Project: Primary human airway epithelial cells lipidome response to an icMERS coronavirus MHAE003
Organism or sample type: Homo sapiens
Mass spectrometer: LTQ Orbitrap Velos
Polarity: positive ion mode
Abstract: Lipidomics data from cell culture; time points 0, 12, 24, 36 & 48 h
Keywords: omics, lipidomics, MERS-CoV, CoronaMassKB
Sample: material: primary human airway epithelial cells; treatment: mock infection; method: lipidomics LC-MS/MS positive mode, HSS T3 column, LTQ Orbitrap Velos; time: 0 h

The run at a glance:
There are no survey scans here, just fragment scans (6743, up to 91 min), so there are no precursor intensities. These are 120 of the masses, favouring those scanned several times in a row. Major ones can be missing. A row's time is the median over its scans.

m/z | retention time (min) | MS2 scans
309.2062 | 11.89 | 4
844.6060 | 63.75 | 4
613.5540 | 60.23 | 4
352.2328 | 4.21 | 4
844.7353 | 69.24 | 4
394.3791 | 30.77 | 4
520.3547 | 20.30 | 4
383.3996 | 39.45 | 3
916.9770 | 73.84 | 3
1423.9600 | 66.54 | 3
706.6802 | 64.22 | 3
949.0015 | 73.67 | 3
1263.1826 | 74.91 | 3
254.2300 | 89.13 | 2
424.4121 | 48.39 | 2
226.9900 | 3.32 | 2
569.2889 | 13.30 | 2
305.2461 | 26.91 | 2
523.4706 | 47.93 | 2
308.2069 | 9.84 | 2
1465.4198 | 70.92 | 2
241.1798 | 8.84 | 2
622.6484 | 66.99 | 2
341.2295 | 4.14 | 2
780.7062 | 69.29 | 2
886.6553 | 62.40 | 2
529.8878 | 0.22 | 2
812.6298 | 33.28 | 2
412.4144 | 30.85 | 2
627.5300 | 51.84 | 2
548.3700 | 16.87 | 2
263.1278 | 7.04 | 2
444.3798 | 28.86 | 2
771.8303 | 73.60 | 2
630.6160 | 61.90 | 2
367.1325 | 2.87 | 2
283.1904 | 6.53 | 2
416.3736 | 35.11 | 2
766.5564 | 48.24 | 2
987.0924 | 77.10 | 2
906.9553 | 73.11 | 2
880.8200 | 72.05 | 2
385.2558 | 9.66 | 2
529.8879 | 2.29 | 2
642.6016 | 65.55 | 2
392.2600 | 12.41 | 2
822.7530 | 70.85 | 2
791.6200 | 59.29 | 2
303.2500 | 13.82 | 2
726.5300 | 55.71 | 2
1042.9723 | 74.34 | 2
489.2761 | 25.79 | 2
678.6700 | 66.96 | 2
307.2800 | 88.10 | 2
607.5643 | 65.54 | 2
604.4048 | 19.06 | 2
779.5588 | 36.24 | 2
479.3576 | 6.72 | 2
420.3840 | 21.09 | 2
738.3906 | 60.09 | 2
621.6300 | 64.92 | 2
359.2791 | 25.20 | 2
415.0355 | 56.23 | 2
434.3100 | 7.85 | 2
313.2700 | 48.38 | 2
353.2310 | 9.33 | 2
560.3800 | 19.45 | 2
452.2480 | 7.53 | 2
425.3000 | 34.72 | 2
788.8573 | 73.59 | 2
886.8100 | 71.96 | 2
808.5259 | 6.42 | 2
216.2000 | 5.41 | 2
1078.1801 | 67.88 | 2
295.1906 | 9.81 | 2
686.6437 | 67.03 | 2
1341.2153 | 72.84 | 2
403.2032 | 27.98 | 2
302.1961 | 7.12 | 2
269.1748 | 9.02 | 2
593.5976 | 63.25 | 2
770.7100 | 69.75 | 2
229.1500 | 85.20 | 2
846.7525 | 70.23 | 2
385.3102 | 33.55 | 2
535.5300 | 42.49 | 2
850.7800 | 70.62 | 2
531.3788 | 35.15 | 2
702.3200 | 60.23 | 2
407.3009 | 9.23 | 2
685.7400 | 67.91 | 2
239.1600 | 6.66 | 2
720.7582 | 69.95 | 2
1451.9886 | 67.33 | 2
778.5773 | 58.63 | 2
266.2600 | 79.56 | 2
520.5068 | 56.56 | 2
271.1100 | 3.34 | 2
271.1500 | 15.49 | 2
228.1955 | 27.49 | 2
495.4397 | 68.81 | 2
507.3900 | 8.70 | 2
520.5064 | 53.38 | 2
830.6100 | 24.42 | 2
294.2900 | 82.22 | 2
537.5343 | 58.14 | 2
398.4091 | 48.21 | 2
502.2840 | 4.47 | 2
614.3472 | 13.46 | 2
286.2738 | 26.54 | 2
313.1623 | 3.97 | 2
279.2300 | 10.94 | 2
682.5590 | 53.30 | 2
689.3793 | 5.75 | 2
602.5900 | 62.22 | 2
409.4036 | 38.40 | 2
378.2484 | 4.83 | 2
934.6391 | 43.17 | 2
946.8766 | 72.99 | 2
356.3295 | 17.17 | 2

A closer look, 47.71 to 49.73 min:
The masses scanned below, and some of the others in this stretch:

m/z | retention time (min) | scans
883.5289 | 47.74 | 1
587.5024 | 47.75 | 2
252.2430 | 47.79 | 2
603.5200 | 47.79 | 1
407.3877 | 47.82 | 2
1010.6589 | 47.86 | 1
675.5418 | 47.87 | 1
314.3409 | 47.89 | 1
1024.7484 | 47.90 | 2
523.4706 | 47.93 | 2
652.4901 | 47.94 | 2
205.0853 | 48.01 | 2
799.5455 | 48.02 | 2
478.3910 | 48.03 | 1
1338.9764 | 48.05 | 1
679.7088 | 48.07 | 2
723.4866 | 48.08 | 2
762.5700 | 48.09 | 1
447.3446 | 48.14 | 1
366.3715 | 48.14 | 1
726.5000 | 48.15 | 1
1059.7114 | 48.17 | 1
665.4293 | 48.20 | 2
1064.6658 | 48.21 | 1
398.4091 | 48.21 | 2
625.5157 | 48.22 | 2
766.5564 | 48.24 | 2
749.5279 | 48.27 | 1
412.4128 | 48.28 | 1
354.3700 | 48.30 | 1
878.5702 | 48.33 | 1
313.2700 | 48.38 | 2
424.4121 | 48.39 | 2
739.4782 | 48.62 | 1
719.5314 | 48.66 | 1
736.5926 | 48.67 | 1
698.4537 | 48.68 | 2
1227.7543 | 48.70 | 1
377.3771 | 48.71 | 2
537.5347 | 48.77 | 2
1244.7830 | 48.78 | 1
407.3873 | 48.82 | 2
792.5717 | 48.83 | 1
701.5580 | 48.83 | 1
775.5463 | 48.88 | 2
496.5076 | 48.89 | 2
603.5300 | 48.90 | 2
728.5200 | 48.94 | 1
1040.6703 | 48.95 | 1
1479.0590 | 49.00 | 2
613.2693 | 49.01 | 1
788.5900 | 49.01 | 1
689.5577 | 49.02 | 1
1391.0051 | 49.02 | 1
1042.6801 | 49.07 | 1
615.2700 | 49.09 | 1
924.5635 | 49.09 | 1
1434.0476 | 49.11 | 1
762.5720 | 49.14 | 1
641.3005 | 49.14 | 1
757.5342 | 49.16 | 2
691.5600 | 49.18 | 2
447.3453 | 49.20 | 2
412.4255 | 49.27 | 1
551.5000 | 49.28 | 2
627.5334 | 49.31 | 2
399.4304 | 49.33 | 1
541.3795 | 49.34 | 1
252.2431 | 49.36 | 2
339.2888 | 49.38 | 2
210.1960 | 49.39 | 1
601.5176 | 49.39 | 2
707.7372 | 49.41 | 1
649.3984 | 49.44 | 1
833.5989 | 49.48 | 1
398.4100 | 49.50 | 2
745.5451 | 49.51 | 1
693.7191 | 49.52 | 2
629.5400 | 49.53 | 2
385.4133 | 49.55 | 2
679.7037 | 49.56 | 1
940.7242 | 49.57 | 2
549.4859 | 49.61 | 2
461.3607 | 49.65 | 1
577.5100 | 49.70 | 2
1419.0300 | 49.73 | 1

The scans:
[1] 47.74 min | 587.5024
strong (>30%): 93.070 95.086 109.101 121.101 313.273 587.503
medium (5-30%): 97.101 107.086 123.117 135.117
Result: Tentative composition C38H67O4+.

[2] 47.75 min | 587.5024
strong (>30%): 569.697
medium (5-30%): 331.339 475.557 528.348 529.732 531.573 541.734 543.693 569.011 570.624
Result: Tentative composition C38H67O4+. A better scan would help confirm this.

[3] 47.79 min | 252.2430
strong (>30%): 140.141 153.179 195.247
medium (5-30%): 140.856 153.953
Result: Tentative composition C15H30N3+. A better scan would help confirm this. Much of the strong signal is not assigned to this ion.

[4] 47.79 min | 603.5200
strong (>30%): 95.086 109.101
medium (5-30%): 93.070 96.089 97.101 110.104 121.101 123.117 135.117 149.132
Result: Low-mass fragments fit 135.117 C10H15+, 121.101 C9H13+, 109.101 C8H13+, 97.101 C7H13+, 95.086 C7H11+. Ranked ion formulas (unconfirmed): C35H71O7+ 0.13.

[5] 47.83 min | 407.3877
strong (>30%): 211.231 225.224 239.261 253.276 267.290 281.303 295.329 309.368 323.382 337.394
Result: Ion formula C27H51O2+; adduct and structure open. A better scan would help confirm this. Much of the strong signal is not assigned to this ion.

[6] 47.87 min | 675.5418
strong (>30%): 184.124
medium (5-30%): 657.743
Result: Tentative composition C37H76N2O6P+.

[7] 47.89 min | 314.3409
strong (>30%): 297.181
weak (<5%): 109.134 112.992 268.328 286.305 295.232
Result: Tentative composition C20H44NO+. Much of the strong signal is not assigned to this ion.

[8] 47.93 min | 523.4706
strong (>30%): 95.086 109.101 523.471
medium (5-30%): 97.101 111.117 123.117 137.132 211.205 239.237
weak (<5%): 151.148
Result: Tentative composition C33H63O4+.

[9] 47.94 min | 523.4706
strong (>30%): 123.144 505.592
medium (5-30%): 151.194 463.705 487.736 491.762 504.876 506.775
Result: Ion formula C33H63O4+; adduct and structure open. A better scan would help confirm this.

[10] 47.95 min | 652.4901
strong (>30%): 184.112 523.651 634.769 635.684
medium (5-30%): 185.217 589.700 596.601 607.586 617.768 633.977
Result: Tentative composition C34H71NO8P+. A better scan would help confirm this. Much of the strong signal is not assigned to this ion.

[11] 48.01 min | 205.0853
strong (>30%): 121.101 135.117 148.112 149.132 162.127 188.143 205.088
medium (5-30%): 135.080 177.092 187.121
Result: Neutral losses: CO to 177.092. Tentative composition C12H13O3+. This spectrum alone may not be enough to confirm it.

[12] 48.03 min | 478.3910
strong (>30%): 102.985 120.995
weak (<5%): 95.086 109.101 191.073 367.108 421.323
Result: Ranked ion formulas (unconfirmed): C26H56NO4S+ 0.30.

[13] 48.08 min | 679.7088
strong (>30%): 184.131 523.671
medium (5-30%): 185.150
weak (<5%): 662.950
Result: Reads as inorganic or metal-containing ion.

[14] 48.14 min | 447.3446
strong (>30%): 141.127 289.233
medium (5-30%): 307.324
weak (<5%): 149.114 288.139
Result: Tentative composition C28H47O4+. A better scan would help confirm this. Much of the strong signal is not assigned to this ion.

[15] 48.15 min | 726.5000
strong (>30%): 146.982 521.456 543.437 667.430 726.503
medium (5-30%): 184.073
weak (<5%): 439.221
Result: Neutral losses: C3H9N to 667.430. Ion C38H74NNaO8P+, likely [M+Na]+ of C38H74NO8P; structure open.

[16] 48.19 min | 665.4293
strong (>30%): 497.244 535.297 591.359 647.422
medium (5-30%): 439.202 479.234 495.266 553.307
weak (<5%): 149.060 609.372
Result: Neutral losses: H2O to 647.422. Ranked ion formulas (unconfirmed): C43H57N2O4+ 0.28.

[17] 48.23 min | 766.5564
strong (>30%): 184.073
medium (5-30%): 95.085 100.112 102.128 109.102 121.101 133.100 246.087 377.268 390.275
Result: Tentative composition C40H81NO10P+.

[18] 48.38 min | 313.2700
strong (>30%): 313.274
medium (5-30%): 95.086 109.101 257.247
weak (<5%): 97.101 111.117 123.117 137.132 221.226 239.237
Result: Low-mass fragments fit 111.117 C8H15+, 109.101 C8H13+, 97.101 C7H13+, 95.086 C7H11+.

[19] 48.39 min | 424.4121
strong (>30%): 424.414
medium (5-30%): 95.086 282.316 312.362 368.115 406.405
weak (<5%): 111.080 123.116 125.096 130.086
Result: Tentative composition C27H54NO2+. A better scan would help confirm this.

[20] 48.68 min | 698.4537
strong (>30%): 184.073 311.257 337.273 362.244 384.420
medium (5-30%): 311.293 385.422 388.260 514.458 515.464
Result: No annotation.

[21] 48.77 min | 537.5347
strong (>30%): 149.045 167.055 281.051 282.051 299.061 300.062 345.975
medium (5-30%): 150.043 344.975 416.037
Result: Unassigned.

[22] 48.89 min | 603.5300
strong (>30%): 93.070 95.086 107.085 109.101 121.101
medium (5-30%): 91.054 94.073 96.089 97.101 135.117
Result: Level 4: C39H71O4+.

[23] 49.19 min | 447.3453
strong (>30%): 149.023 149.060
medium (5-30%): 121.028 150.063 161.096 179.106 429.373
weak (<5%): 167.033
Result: Tentative composition C28H47O4+.

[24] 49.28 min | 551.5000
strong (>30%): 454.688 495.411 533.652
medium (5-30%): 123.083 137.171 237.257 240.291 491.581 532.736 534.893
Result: Tentative composition C35H67O4+. A better scan would help confirm this.

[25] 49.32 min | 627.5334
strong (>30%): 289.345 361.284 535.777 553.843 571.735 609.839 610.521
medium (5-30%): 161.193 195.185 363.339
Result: Ion formula C41H71O4+; adduct and structure open. A better scan would help confirm this.

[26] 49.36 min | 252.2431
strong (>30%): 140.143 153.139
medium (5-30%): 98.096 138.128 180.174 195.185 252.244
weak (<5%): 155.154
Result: Fragment formulas: 153.139 C9H17N2+, 140.143 C9H18N+. Ion C15H30N3+, likely [M+H]+ of C15H29N3; structure open.

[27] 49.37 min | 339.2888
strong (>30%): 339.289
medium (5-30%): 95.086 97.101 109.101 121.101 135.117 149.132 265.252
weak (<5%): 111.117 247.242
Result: Fragments: 135.117 C10H15+, 97.101 C7H13+, 95.086 C7H11+. Ion formula C21H39O3+; adduct and structure open.

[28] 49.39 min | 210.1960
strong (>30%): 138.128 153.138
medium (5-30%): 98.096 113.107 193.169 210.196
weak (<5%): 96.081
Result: Fragments: 153.138 C9H17N2+, 138.128 C9H16N+, 98.096 C6H12N+. Ion C12H24N3+, likely [M+H]+ of C12H23N3; structure open.

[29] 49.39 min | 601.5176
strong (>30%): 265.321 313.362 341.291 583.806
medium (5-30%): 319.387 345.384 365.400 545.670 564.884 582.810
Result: Tentative composition C39H69O4+. A better scan would help confirm this. Much of the strong signal is not assigned to this ion.

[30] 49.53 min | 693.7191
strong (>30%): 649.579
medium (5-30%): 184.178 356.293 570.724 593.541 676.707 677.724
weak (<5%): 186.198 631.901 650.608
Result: Reads as inorganic or metal-containing ion.

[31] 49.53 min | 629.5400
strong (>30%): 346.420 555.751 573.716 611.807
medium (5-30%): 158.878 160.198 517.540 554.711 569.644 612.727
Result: Reads as inorganic or metal-containing ion.

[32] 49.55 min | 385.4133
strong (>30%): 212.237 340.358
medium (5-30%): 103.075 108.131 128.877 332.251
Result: Neutral losses: C2H7N to 340.358. Ranked ion formulas (unconfirmed): C24H53N2O+ 0.11.

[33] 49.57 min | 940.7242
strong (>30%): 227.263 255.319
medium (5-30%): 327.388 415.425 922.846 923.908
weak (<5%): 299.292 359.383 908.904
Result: Ion formula C50H102NO14+; adduct and structure open. A better scan would help confirm this. Much of the strong signal is not assigned to this ion.

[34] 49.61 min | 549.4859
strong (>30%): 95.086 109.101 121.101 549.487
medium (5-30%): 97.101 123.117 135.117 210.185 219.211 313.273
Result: Ion C35H65O4+, likely [M+H-H2O]+ of C35H66O5; structure open.

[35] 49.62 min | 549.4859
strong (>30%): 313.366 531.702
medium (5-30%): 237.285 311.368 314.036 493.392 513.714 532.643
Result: Ion formula C35H65O4+; adduct and structure open. A better scan would help confirm this.

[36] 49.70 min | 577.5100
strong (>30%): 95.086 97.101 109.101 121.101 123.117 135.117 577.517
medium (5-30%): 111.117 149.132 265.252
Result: Low-mass fragments fit 135.117 C10H15+, 121.101 C9H13+, 109.101 C8H13+, 97.101 C7H13+, 95.086 C7H11+. Ranked ion formulas (unconfirmed): C37H70O2P+ 0.08.

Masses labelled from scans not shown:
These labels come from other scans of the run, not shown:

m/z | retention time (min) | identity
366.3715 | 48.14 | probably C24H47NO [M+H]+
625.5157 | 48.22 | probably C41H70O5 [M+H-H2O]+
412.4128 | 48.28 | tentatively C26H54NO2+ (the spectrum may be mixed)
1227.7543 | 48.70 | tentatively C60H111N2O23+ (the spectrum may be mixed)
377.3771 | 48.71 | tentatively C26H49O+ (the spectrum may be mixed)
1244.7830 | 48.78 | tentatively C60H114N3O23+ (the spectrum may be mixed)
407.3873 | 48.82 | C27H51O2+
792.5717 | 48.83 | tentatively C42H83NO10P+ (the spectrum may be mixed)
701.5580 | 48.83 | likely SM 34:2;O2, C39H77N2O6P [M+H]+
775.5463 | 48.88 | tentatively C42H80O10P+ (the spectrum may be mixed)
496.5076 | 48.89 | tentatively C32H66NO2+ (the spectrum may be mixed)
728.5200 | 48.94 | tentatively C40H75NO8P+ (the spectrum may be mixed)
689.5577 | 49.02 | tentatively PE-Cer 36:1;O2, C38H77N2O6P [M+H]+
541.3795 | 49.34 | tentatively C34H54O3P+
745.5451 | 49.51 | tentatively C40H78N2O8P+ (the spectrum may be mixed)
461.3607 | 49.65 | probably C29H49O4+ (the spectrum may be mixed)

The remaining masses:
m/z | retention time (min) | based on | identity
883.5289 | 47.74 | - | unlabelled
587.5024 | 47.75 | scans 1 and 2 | tentatively C38H67O4+
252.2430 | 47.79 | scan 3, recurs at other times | tentatively C15H30N3+ (the spectrum may be mixed) (perhaps background, or a peak's tail)
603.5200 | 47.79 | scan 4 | unlabelled
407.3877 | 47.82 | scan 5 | probably C27H51O2+ (the spectrum may be mixed)
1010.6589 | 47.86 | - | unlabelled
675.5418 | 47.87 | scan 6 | tentatively C37H76N2O6P+
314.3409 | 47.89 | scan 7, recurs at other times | tentatively C20H44NO+ (the spectrum may be mixed) (perhaps background, or a peak's tail)
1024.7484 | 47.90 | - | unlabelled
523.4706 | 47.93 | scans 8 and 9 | tentatively C33H63O4+
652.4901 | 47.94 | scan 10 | tentatively C34H71NO8P+ (the spectrum may be mixed)
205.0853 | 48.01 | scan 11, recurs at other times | tentatively C12H13O3+ (perhaps background, or a peak's tail)
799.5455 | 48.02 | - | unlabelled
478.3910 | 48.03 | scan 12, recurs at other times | unlabelled (perhaps background, or a peak's tail)
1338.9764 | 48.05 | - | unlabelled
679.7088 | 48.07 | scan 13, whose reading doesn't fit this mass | unlabelled
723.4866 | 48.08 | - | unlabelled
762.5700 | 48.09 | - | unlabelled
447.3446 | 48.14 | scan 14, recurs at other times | tentatively C28H47O4+ (the spectrum may be mixed) (perhaps background, or a peak's tail)
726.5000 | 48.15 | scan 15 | probably C38H74NO8P [M+Na]+
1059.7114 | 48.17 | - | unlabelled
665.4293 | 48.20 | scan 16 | unlabelled
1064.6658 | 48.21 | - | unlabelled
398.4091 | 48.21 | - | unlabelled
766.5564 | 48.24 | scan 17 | tentatively C40H81NO10P+
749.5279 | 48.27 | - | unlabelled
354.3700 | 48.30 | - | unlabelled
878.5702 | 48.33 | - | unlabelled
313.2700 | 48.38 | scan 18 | unlabelled
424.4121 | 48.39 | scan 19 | tentatively C27H54NO2+
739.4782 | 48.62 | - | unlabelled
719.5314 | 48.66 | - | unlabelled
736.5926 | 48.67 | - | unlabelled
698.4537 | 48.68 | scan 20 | unlabelled
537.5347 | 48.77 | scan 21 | unlabelled
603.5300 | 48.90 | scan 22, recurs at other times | C39H71O4+ (perhaps background, or a peak's tail)
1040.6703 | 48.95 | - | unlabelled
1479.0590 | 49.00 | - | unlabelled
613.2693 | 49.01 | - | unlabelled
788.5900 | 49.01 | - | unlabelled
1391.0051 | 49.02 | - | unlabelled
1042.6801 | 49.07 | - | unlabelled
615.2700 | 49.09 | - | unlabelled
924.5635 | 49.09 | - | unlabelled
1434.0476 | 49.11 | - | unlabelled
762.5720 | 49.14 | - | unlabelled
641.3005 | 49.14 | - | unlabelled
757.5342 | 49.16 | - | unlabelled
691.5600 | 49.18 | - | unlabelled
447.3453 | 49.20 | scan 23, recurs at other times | tentatively C28H47O4+ (perhaps background, or a peak's tail)
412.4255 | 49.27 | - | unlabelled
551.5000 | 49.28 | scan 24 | tentatively C35H67O4+
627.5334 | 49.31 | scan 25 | probably C41H71O4+
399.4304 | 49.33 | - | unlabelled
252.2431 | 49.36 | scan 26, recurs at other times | probably C15H29N3 [M+H]+ (perhaps background, or a peak's tail)
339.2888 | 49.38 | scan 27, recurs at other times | C21H39O3+ (perhaps background, or a peak's tail)
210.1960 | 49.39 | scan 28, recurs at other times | probably C12H23N3 [M+H]+ (perhaps background, or a peak's tail)
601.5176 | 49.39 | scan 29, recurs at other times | tentatively C39H69O4+ (the spectrum may be mixed) (perhaps background, or a peak's tail)
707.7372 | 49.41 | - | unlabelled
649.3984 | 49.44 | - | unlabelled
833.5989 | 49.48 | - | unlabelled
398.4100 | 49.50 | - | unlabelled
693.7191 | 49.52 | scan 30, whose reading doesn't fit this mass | unlabelled
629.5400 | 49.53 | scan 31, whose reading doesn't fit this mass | unlabelled
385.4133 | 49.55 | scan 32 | unlabelled
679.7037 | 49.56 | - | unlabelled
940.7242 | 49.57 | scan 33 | probably C50H102NO14+ (the spectrum may be mixed)
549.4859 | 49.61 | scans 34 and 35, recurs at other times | probably C35H66O5 [M+H-H2O]+ (perhaps background, or a peak's tail)
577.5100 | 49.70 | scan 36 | unlabelled
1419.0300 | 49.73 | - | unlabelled